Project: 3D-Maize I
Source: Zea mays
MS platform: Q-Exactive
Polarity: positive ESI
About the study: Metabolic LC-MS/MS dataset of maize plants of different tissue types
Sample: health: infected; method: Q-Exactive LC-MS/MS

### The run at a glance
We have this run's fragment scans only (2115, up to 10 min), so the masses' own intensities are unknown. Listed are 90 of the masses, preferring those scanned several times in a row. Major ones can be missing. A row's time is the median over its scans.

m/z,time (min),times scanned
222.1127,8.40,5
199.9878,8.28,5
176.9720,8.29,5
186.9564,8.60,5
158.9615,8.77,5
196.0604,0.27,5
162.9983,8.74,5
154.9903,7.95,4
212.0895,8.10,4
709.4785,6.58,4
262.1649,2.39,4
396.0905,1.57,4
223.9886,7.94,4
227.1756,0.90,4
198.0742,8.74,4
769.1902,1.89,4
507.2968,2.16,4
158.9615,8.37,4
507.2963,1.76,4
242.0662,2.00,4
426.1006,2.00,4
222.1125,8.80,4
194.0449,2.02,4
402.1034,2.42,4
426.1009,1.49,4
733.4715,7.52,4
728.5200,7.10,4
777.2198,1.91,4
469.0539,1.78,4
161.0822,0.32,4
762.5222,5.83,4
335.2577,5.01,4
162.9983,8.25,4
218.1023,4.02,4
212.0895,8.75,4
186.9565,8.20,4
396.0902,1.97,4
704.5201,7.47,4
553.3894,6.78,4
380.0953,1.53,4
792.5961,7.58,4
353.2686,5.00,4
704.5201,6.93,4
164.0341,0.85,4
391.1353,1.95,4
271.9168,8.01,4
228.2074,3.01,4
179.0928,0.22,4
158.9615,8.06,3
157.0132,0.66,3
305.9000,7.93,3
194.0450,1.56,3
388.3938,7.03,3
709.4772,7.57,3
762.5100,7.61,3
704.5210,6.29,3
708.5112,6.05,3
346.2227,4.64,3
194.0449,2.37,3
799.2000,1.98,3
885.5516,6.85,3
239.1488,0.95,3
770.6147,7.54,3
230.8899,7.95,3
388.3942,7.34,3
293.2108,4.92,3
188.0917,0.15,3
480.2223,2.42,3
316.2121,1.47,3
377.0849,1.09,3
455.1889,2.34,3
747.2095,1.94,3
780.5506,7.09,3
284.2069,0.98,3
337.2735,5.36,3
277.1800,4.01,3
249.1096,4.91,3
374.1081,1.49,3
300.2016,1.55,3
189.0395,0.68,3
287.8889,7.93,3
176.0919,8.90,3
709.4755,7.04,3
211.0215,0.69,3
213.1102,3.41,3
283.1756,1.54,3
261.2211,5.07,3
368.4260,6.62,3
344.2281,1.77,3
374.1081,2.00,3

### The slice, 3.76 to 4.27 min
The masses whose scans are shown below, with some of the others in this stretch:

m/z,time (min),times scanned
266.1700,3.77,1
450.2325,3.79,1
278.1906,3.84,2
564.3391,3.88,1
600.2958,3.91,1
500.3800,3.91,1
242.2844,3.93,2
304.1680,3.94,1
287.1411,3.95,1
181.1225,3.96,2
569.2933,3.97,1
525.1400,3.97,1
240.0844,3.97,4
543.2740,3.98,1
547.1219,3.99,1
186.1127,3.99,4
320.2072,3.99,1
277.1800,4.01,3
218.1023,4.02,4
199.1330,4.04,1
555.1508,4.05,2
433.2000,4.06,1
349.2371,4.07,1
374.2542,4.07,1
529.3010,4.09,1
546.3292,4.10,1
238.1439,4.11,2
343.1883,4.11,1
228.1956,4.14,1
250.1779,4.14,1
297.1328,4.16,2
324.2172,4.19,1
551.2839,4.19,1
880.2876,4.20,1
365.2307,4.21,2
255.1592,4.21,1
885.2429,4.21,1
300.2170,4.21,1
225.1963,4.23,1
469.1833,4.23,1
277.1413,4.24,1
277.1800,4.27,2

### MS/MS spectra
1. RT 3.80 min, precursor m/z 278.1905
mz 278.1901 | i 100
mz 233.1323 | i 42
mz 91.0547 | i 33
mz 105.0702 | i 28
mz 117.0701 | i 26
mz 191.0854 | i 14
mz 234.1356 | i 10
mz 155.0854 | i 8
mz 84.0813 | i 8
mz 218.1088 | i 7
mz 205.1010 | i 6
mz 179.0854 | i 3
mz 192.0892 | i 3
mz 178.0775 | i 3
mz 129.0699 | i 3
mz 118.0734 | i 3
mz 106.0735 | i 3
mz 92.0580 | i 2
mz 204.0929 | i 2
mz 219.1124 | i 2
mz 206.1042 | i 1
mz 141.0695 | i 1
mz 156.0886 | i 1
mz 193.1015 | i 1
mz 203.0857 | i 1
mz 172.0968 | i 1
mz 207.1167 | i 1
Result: Composition C20H24N+; not identified further. (p = 1.00).
Fragment ions: 278.1901: precursor | 233.1323: C18H17+ | 218.1088: C17H14+• | 205.1010: C16H13+ | 191.0854: C15H11+ | 179.0854: C14H11+ | 155.0854: C12H11+ | 129.0699: C10H9+ | 117.0701: C9H9+ | 105.0702: C8H9+ | 91.0547: C7H7+ | 84.0813: C5H10N+

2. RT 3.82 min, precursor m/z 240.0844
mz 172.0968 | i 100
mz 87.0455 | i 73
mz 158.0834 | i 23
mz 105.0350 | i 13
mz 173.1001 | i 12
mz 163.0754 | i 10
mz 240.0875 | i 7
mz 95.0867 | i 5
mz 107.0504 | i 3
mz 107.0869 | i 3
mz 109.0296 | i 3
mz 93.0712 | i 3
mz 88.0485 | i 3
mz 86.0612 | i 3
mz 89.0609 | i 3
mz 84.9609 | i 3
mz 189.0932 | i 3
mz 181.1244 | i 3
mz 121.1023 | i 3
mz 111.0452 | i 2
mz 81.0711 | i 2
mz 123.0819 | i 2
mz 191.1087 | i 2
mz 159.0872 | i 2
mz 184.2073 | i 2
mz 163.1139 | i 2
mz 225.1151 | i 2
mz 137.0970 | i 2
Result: Composition C9H15NNaO5+; not identified further. Another ion of the same compound would help confirm this.

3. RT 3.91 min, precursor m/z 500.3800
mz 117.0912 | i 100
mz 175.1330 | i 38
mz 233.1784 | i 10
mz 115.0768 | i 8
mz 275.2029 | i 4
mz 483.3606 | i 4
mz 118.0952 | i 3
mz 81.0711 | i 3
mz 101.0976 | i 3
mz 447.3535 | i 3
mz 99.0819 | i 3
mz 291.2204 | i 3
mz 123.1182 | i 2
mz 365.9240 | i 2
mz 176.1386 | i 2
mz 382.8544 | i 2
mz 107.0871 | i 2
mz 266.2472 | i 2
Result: Likely PPG (8), CC(O)COC(C)COC(C)COC(C)COC(C)COC(C)COC(C)COC(C)CO (C24H50O9, [M+NH4]+). A better scan would help confirm this. (p = 0.74).
Structure candidates for C24H50O9 [M+NH4]+, most likely first: PPG (8), CC(O)COC(C)COC(C)COC(C)COC(C)COC(C)COC(C)COC(C)CO: 0.74 | none of these: 0.26
Fragment ions: 233.1784: C15H23NO+• | 175.1330: C9H19O3+ | 117.0912: C6H13O2+

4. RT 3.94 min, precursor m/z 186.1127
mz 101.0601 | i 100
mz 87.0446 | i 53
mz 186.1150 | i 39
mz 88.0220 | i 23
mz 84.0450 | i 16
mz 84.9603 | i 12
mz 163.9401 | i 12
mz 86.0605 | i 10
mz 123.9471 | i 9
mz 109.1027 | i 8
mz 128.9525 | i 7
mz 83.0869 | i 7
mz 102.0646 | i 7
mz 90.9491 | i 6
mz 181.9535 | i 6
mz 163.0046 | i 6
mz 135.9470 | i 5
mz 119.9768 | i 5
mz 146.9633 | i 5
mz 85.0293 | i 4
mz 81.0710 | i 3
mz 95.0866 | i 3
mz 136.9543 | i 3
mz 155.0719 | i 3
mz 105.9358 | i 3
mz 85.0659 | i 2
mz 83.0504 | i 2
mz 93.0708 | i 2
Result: Best ion formula, uncertain: C9H16NO3+. (p = 0.78).
Fragment ions: 186.1150: precursor | 101.0601: C5H9O2+ | 87.0446: C4H7O2+ | 86.0605: C4H8NO+ | 84.0450: C4H6NO+

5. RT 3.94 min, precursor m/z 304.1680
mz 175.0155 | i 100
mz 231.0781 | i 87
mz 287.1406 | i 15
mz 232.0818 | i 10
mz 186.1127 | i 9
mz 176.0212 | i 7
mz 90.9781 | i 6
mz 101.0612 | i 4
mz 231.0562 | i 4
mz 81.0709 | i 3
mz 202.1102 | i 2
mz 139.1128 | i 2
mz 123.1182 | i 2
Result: Ion C14H27NO4P+, likely [M+NH4]+ of C14H23O4P; structure open. (p = 0.96).
Structure candidates for C14H23O4P [M+NH4]+, most likely first: dibutyl phenyl phosphate, CCCCOP(=O)(OCCCC)Oc1ccccc1: 0.10 | (2,4-ditert-butylphenyl) dihydrogen phosphate, CC(C)(C)c1ccc(OP(=O)(O)O)c(C(C)(C)C)c1: 0.09 | (3,5-ditert-butylphenyl) dihydrogen phosphate, CC(C)(C)c1cc(OP(=O)(O)O)cc(C(C)(C)C)c1: 0.05 | none of these: 0.76
Fragment ions: 287.1406: C14H24O4P+ | 231.0781: C10H16O4P+ | 175.0155: C6H8O4P+

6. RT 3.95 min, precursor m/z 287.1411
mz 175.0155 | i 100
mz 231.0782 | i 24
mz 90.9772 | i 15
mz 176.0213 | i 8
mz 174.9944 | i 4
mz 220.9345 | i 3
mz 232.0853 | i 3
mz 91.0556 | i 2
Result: Elutes with scan 5, and together they fit one molecule, C14H23O4P, as [M+NH4]+ there and [M+H]+ here. The ion is then C14H24O4P+.
Structure candidates for C14H23O4P [M+H]+, most likely first: dibutyl phenyl phosphate, CCCCOP(=O)(OCCCC)Oc1ccccc1: 0.38 | none of these: 0.62
Fragment ions: 231.0782: C10H16O4P+ | 175.0155: C6H8O4P+

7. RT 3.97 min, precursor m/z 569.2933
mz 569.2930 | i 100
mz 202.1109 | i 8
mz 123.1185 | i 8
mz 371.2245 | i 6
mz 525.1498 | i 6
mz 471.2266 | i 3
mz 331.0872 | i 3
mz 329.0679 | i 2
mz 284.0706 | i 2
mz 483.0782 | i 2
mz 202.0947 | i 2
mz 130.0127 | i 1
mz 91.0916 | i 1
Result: Composition C27H46NaO11+; not identified further. Another ion of the same compound would help confirm this.

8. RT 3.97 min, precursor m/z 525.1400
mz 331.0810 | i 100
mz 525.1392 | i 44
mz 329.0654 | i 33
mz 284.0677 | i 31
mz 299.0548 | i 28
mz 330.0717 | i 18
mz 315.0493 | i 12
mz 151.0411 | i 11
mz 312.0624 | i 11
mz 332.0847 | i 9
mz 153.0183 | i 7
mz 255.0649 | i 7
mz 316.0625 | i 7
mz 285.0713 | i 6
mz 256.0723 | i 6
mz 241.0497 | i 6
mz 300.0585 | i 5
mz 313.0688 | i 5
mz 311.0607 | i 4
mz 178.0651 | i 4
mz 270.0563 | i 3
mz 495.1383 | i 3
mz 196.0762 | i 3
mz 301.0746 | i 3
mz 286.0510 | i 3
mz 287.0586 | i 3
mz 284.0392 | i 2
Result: Ion C27H25O11+, likely [M+H]+ of C27H24O11; structure open. (p = 0.81).
Structure candidates for C27H24O11 [M+H]+, most likely first: COc1cc(C(=O)C(CO)Oc2c(OC)cc(-c3cc(=O)c4c(O)cc(O)cc4o3)cc2OC)ccc1O (in silico): 0.20 | none of these: 0.80
Fragment ions: 525.1392: precursor | 331.0810: C17H15O7+ | 329.0654: C17H13O7+ | 315.0493: C16H11O7+ | 312.0624: C17H12O6+• | 311.0607: C10H15O11+ | 299.0548: C16H11O6+ | 284.0677: C16H12O5+• | 255.0649: C15H11O4+ | 241.0497: C14H9O4+ | 153.0183: C7H5O4+

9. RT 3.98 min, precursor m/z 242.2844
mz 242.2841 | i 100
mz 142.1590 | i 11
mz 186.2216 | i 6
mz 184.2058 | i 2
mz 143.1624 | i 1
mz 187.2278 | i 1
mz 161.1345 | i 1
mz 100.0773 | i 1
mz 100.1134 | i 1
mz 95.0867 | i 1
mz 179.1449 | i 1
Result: Best structure, with high confidence: Tetrabutylammonium, CCCC[N+](CCCC)(CCCC)CCCC (C16H36N, [M]+). (p = 0.95).
Structure candidates for C16H36N [M]+, most likely first: Tetrabutylammonium, CCCC[N+](CCCC)(CCCC)CCCC: 0.95 | none of these: 0.05
Fragment ions: 242.2841: precursor | 186.2216: C12H28N+ | 184.2058: C12H26N+ | 142.1590: C9H20N+

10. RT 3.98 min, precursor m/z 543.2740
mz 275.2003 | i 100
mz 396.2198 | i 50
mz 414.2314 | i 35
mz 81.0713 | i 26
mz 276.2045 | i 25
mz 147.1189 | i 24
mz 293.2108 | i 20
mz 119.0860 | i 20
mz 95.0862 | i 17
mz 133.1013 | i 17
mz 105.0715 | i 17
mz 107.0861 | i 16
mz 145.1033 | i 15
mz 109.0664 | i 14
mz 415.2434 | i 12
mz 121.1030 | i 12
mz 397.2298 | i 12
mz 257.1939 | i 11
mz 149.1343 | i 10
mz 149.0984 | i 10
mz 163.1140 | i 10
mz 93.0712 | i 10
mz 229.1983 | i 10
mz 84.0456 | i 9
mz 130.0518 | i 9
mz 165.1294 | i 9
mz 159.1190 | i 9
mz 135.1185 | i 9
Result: Mass differences fit C5H7NO3 to 414.2314. By mass alone: 133.1013 C10H13+, 119.0860 C9H11+, 107.0861 C8H11+, 95.0862 C7H11+.

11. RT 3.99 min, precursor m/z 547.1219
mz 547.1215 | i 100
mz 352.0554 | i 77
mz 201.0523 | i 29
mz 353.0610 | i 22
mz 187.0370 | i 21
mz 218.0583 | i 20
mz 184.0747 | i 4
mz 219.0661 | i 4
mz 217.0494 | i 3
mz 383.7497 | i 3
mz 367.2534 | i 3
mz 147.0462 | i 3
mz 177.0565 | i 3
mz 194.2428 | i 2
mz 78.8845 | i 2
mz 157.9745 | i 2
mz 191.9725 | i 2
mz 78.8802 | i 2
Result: Appears at about the same time as scan 8, and the two masses fit one molecule, C27H24O11, as [M+H]+ there and [M+Na]+ here. So this ion is probably C27H24NaO11+.
Fragment ions: 547.1215: precursor | 352.0554: C17H13NaO7+• | 219.0661: C12H11O4+ | 218.0583: C12H10O4+• | 217.0494: C12H9O4+ | 201.0523: C10H10NaO3+ | 187.0370: C9H8NaO3+

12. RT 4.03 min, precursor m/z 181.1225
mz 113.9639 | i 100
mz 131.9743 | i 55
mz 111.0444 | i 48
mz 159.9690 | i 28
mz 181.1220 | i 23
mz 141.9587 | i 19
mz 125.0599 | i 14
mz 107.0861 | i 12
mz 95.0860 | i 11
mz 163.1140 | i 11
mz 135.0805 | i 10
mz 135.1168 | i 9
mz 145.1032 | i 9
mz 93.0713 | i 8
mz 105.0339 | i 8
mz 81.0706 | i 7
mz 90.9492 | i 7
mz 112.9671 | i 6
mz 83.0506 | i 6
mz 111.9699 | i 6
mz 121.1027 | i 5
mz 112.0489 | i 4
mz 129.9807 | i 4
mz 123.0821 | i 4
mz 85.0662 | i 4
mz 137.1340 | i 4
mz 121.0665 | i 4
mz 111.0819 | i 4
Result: Composition C11H17O2+; not identified further. A better scan would help confirm this. Some main peaks are unassigned, so the spectrum may be mixed.

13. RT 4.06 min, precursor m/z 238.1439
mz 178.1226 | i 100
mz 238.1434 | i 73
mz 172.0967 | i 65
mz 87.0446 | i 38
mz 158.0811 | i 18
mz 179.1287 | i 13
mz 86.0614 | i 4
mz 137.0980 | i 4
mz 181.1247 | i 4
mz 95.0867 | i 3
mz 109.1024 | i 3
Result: Ion C13H20NO3+, likely [M+H]+ of C13H19NO3; structure open. (p = 0.81).
Structure candidates for C13H19NO3 [M+H]+, most likely first: CC(=O)OCCN1C2C=CC1C(C)C(=O)C2C: 0.11 | none of these: 0.89
Fragment ions: 238.1434: precursor | 178.1226: C11H16NO+ | 172.0967: C8H14NO3+ | 158.0811: C7H12NO3+ | 87.0446: C4H7O2+

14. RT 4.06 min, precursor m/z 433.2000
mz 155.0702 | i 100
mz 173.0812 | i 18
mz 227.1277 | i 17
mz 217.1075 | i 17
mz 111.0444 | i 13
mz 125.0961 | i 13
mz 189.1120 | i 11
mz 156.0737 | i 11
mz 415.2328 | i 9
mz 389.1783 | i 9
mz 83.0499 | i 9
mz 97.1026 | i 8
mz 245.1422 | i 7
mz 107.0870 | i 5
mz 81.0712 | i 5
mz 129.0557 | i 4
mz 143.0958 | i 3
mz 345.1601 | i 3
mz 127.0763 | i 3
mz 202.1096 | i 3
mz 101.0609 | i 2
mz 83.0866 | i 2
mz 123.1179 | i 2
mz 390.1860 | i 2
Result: By mass alone: 111.0444 C6H7O2+, 83.0499 C5H7O+.

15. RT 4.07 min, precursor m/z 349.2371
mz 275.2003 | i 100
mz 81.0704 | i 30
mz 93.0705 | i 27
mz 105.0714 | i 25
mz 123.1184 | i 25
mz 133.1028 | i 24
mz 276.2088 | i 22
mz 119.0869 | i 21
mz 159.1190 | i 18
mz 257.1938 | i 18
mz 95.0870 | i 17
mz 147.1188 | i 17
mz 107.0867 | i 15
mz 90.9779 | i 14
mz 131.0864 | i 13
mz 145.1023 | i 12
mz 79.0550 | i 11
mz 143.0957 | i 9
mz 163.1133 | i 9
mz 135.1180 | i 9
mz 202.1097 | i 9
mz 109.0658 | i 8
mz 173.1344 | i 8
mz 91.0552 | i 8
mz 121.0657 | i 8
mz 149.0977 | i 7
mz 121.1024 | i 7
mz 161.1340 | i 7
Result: Composition C21H33O4+; not identified further. A better scan would help confirm this. (p = 0.97).
Fragment ions: 276.2088: C18H28O2+• | 275.2003: C18H27O2+ | 145.1023: C11H13+ | 135.1180: C10H15+ | 131.0864: C10H11+ | 121.1024: C9H13+ | 121.0657: C8H9O+ | 109.0658: C7H9O+ | 107.0867: C8H11+ | 93.0705: C7H9+ | 91.0552: C7H7+ | 81.0704: C6H9+ | 79.0550: C6H7+

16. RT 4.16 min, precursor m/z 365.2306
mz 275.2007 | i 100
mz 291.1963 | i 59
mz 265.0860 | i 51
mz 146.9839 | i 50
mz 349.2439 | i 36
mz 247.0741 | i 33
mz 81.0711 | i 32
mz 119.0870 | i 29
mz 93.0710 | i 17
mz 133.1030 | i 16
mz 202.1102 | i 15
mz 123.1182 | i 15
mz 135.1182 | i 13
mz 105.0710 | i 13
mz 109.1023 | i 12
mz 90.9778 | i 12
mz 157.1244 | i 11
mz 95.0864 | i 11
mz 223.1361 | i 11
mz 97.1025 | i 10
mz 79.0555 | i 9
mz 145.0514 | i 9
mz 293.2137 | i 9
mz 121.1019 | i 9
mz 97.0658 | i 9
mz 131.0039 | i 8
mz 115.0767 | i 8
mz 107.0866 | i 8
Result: By mass alone: 121.1019 C9H13+, 109.1023 C8H13+, 107.0866 C8H11+, 105.0710 C8H9+, 97.0658 C6H9O+, 95.0864 C7H11+, 93.0710 C7H9+.

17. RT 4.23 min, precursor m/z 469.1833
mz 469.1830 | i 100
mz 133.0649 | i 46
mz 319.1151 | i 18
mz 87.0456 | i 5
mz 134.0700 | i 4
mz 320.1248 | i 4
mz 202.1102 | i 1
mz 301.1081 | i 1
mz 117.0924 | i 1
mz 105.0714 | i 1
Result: Best ion formula, uncertain: C24H30NaO8+. (p = 0.54).
Fragment ions: 469.1830: precursor | 319.1151: C15H20NaO6+ | 133.0649: C9H9O+

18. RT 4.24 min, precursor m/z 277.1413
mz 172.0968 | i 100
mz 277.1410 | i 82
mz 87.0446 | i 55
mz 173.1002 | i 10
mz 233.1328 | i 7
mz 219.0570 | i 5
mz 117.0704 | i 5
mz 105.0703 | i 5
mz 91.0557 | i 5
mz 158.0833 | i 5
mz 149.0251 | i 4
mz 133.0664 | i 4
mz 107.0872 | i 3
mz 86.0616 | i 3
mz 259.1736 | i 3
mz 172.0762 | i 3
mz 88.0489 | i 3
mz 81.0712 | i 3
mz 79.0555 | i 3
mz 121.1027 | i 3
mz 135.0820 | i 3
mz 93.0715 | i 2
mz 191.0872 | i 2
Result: Best ion formula, uncertain: C14H22NaO4+. Another ion of the same compound would help confirm this.

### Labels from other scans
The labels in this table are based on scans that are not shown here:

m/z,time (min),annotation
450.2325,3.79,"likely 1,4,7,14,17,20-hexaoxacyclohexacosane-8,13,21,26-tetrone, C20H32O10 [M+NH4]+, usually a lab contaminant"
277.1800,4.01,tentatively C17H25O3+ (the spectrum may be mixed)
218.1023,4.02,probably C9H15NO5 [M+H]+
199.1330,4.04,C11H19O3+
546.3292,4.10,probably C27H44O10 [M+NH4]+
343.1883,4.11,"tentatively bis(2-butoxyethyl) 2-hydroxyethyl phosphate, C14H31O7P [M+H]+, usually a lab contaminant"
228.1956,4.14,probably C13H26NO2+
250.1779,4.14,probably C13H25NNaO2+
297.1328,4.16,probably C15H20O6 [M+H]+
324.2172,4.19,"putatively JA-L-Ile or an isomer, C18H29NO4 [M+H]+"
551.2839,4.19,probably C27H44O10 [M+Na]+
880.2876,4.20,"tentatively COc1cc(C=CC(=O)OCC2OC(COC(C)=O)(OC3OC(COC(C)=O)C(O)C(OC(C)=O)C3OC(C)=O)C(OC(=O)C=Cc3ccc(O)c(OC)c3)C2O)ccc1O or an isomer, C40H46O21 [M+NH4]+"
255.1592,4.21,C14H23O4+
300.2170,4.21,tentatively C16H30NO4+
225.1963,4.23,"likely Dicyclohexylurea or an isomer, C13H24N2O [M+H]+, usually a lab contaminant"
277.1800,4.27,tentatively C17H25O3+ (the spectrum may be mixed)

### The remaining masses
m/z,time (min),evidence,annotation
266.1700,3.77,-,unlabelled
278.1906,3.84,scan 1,C20H24N+
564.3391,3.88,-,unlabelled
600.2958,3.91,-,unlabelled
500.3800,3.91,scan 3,"likely PPG (8), C24H50O9 [M+NH4]+, usually a lab contaminant"
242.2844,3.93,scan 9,"Tetrabutylammonium, C16H36N [M]+, usually a lab contaminant"
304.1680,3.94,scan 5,probably C14H23O4P [M+NH4]+
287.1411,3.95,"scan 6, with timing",probably [M+H]+ of the molecule that gives 304.1680 (C14H23O4P)
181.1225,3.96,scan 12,probably C11H17O2+ (the spectrum may be mixed)
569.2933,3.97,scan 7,probably C27H46NaO11+
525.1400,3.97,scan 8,probably C27H24O11 [M+H]+
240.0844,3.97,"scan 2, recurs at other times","probably C9H15NNaO5+ (perhaps background, or a peak's tail)"
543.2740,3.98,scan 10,unlabelled
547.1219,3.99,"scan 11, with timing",probably [M+Na]+ of the molecule that gives 525.1400 (C27H24O11)
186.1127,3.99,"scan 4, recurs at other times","tentatively C9H16NO3+ (perhaps background, or a peak's tail)"
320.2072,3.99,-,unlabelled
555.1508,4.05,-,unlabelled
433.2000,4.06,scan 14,unlabelled
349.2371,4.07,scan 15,probably C21H33O4+
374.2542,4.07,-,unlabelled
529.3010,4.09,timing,probably [M+H]+ of the molecule that gives 546.3292 (C27H44O10)
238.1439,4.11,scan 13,probably C13H19NO3 [M+H]+
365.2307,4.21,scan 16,unlabelled
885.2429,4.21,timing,probably [M+Na]+ of the molecule that gives 880.2876 (C40H46O21)
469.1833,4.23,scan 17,tentatively C24H30NaO8+
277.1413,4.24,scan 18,tentatively C14H22NaO4+

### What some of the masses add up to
- At 3.94 min, 2 masses probably come from one molecule, C14H23O4P: 304.1680 [M+NH4]+ and 287.1411 [M+H]+.
- At 3.97 min, 2 masses probably come from one molecule, C27H24O11: 525.1400 [M+H]+ and 547.1219 [M+Na]+.
- At 4.10 min, 2 masses probably come from one molecule, C27H44O10: 546.3292 [M+NH4]+ and 529.3010 [M+H]+.
- At 4.20 min, 2 masses probably come from one molecule, tentatively COc1cc(C=CC(=O)OCC2OC(COC(C)=O)(OC3OC(COC(C)=O)C(O)C(OC(C)=O)C3OC(C)=O)C(OC(=O)C=Cc3ccc(O)c(OC)c3)C2O)ccc1O or an isomer (C40H46O21): 880.2876 [M+NH4]+ and 885.2429 [M+Na]+.